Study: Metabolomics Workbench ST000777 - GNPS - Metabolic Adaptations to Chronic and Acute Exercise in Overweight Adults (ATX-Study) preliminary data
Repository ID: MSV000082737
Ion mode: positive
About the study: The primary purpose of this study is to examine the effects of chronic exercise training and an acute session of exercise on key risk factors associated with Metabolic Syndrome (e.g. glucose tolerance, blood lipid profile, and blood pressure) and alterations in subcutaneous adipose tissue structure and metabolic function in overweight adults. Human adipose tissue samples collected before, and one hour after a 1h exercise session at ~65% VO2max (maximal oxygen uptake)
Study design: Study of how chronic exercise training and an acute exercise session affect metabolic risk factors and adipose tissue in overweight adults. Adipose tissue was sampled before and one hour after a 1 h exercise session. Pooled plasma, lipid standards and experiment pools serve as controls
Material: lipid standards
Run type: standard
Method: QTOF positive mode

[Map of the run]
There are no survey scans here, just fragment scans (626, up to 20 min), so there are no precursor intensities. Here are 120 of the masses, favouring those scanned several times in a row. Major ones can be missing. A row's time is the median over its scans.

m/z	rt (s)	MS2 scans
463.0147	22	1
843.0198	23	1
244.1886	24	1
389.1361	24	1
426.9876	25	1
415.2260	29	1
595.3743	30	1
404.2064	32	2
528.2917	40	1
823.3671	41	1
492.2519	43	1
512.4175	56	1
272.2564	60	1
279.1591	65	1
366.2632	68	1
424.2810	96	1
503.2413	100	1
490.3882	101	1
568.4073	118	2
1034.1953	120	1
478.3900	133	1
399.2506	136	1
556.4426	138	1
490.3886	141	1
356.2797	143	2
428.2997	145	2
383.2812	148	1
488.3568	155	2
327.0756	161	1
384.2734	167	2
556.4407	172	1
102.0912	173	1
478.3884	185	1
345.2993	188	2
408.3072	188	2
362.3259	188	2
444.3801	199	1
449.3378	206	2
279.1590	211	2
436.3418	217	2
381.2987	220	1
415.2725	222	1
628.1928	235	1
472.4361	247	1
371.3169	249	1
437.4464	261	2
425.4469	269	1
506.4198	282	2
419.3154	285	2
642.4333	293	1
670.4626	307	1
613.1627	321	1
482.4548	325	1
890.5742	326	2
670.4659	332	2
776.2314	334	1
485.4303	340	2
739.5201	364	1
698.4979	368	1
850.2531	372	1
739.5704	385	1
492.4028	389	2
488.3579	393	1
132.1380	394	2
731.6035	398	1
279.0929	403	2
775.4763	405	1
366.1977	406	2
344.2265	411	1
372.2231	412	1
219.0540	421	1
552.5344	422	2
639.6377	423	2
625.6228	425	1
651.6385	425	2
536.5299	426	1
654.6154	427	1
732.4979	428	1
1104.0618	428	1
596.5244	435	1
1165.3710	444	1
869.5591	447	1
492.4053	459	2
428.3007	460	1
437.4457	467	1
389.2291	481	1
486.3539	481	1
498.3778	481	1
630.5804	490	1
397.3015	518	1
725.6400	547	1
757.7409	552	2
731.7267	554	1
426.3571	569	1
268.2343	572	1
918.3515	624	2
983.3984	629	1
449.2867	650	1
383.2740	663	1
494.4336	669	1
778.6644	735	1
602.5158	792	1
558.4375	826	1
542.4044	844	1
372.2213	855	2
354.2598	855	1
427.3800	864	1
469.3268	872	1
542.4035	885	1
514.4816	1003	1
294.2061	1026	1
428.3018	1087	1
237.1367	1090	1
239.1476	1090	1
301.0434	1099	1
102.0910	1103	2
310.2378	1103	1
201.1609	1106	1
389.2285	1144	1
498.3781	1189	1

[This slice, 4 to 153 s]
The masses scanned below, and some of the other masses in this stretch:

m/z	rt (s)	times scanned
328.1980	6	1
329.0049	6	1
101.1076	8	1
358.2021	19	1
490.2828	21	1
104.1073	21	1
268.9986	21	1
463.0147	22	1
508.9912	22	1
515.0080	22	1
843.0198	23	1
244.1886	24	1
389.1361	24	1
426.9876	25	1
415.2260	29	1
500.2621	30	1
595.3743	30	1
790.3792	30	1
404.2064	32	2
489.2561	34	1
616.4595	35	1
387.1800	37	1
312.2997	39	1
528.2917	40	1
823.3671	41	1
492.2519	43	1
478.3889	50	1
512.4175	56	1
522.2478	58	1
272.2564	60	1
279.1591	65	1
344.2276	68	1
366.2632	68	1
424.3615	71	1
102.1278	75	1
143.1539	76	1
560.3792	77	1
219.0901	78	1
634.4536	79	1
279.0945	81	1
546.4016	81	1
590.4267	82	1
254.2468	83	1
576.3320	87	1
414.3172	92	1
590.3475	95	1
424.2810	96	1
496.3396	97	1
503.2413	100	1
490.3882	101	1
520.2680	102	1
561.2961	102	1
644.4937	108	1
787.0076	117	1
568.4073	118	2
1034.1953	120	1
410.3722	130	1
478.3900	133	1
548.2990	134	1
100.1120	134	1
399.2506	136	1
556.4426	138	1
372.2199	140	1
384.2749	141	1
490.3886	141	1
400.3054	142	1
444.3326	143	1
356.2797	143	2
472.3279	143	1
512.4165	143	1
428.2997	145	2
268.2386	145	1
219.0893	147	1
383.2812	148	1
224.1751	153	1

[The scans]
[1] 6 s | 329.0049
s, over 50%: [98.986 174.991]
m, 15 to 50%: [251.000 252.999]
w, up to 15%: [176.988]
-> No confident formula. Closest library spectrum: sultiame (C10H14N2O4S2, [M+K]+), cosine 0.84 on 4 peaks; too weak to name it.

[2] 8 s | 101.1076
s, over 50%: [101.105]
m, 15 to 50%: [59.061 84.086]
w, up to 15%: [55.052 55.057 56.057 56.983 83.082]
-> Mass differences fit C3H6 to 59.061. Fragments with one fitting formula: 59.061 C2H7N2+. No confident formula. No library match.

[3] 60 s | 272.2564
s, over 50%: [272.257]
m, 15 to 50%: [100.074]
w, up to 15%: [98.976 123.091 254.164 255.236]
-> Tentative composition C16H34NO2+.

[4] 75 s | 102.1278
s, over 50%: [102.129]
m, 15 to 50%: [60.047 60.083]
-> Tentative composition C6H16N+.

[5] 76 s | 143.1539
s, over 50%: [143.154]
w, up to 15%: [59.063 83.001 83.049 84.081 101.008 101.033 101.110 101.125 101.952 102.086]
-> Tentative composition C8H19N2+. Another ion of the same compound would help confirm this.

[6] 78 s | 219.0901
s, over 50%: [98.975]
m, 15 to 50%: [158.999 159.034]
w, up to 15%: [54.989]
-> Reads as metal adduct ion. Estimated probability 0.71.

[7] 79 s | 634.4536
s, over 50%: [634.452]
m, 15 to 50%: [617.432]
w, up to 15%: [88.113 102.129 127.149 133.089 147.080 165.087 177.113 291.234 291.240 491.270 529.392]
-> Composition C33H64NO10+; not identified further. Estimated probability 1.00. Class: Phenol ethers.
Annotated peaks:
- 127.149: C9H19+
- 147.080: C10H11O+
- 177.113: C8H17O4+
- 291.234: C19H31O2+
- 617.432: C33H61O10+ (NH3 lost)
- 634.452: C33H64NO10+ (precursor)

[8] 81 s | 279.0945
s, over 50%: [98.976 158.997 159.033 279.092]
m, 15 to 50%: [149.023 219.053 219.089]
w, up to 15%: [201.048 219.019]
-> Reads as metal adduct ion. Estimated probability 0.62.

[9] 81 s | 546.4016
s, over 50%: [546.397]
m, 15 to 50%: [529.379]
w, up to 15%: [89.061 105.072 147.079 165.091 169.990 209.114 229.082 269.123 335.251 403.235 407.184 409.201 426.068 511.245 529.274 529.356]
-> Tentative composition C29H56NO8+. This scan alone may not settle the call.

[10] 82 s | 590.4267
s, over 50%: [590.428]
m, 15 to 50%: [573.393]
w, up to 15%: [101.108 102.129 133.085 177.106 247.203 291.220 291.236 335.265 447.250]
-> Fragments with one fitting formula: 102.129 C6H16N+, 101.108 C5H13N2+. No confident formula. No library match.

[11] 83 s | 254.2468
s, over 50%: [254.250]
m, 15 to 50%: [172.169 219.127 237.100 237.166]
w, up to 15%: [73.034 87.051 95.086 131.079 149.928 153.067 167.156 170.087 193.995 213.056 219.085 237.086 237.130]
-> Fragments with one fitting formula: 95.086 C7H11+. No confident formula. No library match.

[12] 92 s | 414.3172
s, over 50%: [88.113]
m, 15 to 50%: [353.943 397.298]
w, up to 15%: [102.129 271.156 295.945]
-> Tentative composition C23H44NO5+. This scan alone may not settle the call. Estimated probability 0.70.
Annotated peaks:
- 271.156: C14H23O5+
- 397.298: C23H41O5+ (NH3 lost)

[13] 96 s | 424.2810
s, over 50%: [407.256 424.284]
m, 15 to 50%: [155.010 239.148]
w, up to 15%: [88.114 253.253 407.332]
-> Mass differences fit NH3 to 407.256. Formula candidates: C20H43NO6P+, score 0.75. If C20H43NO6P+: fragments: 407.256 C20H40O6P+, 253.253 C17H33O+, 155.010 C3H8O5P+. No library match.

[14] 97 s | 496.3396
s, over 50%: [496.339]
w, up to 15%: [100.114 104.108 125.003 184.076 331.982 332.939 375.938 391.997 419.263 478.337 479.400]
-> Composition C24H51NO7P+; not identified further. Estimated probability 0.98. Class: Glycerophospholipids.
Annotated peaks:
- 104.108: C5H14NO+
- 184.076: C12H10NO+
- 496.339: C24H51NO7P+ (precursor)

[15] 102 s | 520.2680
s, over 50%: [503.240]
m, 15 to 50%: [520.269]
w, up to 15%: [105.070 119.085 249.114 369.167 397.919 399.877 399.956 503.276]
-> Tentative composition C31H38NO6+. Estimated probability 0.58.
Annotated peaks:
- 105.070: C8H9+
- 119.085: C9H11+
- 249.114: C14H17O4+
- 369.167: C22H25O5+
- 503.240: C31H35O6+ (NH3 lost)
- 520.269: C31H38NO6+ (precursor)

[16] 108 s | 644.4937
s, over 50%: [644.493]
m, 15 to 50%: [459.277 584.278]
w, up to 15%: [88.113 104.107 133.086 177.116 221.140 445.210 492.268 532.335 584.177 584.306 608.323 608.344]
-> Tentative composition C32H70NO11+. Estimated probability 0.64.
Annotated peaks:
- 133.086: C6H13O3+
- 221.140: C10H21O5+
- 459.277: C20H43O11+
- 644.493: C32H70NO11+ (precursor)
Structure candidates for C32H66O11 [M+NH4]+, most likely first:
- CCCCCCCCCCCCOCCOCCOCCOCCOCCOCCOCCOCCOCCOCCO (0.34)
- CC(C)CC(C)CC(CC(C)C)OCCOCCOCCOCCOCCOCCOCCOCCOCCOCCO (0.04)
- none of these (0.62)

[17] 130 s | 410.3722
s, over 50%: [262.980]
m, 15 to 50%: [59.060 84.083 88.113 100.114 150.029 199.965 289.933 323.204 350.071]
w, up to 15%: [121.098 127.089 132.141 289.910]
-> Fragments with one fitting formula: 88.113 C5H14N+, 59.060 C2H7N2+. No confident formula. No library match.

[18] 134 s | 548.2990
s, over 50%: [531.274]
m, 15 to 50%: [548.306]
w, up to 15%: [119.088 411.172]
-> Ion C33H42NO6+, likely [M+NH4]+ of C33H38O6; structure open. Estimated probability 0.88.
Annotated peaks:
- 531.274: C33H39O6+ (NH3 lost)
- 548.306: C33H42NO6+ (precursor)

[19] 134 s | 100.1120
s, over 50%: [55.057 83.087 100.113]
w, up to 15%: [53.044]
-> Composition C6H14N+; not identified further.

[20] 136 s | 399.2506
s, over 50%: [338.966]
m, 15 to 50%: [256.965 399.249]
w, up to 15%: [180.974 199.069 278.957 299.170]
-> Tentative composition C18H40O7P+. Some main peaks are unassigned, so the spectrum may be mixed.

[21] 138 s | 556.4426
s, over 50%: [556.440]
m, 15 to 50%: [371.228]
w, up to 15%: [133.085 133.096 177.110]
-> Likely Octaethylene glycol monododecyl ether, CCCCCCCCCCCCOCCOCCOCCOCCOCCOCCOCCOCCO or a close isomer (C28H58O9, [M+NH4]+). Estimated probability 0.77. Class: Organooxygen compounds.
Annotated peaks:
- 133.085: C6H13O3+
- 371.228: C16H35O9+
- 556.440: C28H62NO9+ (precursor)

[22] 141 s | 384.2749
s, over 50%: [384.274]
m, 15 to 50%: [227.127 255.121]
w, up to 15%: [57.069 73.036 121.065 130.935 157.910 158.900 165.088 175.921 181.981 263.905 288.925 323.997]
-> Fragments with one fitting formula: 57.069 C4H9+. Formula candidates: C21H38NO5+, score 0.33. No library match.

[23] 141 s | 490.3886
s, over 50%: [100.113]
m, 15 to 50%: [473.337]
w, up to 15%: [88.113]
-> Tentative composition C30H52NO4+. Estimated probability 0.88.
Annotated peaks:
- 88.113: C5H14N+
- 100.113: C6H14N+

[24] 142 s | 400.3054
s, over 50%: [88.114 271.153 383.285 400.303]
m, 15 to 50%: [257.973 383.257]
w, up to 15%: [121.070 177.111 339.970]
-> Tentative composition C22H42NO5+. This scan alone may not settle the call.

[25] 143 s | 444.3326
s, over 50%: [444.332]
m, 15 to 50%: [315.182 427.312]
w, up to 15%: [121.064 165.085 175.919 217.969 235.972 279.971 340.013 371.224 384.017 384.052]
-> Composition C24H46NO6+; not identified further. This scan alone may not settle the call.

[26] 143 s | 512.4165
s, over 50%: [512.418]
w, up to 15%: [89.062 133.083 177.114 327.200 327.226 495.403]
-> Tentative composition C26H58NO8+. This scan alone may not settle the call.

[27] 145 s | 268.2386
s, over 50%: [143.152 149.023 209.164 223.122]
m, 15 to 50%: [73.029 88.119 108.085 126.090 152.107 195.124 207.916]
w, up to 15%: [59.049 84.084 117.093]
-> Fragments with one fitting formula: 59.049 C3H7O+. No confident formula. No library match.

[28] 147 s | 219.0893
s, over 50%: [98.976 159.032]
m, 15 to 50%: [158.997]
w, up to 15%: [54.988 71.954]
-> Reads as metal adduct ion. Estimated probability 0.71.

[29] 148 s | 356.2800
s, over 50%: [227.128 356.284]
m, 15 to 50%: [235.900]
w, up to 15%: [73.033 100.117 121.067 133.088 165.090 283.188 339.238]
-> Formula candidates: C20H38NO4+, score 0.45. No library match.

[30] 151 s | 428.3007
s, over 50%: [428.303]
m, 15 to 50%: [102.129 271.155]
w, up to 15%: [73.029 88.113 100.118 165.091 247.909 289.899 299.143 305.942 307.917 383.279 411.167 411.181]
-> Mass differences fit CH3NO to 383.279. Fragments with one fitting formula: 88.113 C5H14N+, 73.029 C3H5O2+. No confident formula. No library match.

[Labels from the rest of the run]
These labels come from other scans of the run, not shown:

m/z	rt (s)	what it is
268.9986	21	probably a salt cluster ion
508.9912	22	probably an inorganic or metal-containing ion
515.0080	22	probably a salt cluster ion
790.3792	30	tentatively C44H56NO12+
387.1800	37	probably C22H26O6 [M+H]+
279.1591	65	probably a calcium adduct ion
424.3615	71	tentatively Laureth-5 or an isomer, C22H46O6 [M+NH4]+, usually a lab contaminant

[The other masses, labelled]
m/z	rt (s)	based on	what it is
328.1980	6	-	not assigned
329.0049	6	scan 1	not assigned
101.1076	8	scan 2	not assigned
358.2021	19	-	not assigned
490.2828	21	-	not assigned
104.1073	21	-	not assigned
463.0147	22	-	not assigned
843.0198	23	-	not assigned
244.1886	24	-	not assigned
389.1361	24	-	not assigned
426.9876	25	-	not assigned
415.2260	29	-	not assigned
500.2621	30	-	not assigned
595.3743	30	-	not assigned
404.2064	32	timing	probably [M+NH4]+ of the molecule that gives 387.1800 (C22H26O6)
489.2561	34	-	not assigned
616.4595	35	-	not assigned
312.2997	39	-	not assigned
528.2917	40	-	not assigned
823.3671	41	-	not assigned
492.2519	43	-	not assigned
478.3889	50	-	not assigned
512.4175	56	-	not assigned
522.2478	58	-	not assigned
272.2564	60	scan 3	tentatively C16H34NO2+
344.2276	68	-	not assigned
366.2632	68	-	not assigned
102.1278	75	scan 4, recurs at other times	tentatively C6H16N+ (perhaps background, or a peak's tail)
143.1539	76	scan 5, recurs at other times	tentatively C8H19N2+ (perhaps background, or a peak's tail)
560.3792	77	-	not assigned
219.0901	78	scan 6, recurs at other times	probably a metal adduct ion (perhaps background, or a peak's tail)
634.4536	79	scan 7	C33H64NO10+
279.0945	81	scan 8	probably a metal adduct ion
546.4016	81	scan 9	tentatively C29H56NO8+
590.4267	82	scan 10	not assigned
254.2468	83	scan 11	not assigned
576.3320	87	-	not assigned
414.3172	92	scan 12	tentatively C23H44NO5+
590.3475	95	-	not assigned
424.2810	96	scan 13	not assigned
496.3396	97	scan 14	C24H51NO7P+
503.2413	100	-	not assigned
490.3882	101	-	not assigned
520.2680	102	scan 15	tentatively C31H38NO6+
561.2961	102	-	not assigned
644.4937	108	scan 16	tentatively C32H70NO11+
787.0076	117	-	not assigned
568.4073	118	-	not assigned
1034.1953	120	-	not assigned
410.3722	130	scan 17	not assigned
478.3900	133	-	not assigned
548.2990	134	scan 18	probably C33H38O6 [M+NH4]+
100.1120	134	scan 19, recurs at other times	probably C6H14N+ (perhaps background, or a peak's tail)
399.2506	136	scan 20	tentatively C18H40O7P+ (the spectrum may be mixed)
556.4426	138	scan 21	likely Octaethylene glycol monododecyl ether or an isomer, C28H58O9 [M+NH4]+, usually a lab contaminant
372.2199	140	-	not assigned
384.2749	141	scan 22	not assigned
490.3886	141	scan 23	tentatively C30H52NO4+
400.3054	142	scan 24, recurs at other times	tentatively C22H42NO5+ (perhaps background, or a peak's tail)
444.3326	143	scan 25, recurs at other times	probably C24H46NO6+ (perhaps background, or a peak's tail)
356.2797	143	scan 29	not assigned
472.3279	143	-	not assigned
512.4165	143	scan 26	tentatively C26H58NO8+
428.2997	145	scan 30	not assigned
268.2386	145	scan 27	not assigned
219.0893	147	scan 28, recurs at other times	probably a metal adduct ion (perhaps background, or a peak's tail)
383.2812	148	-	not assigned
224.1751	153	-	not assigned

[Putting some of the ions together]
- At 37 s, 2 masses probably come from one molecule, C22H26O6: 387.1800 [M+H]+ and 404.2064 [M+NH4]+.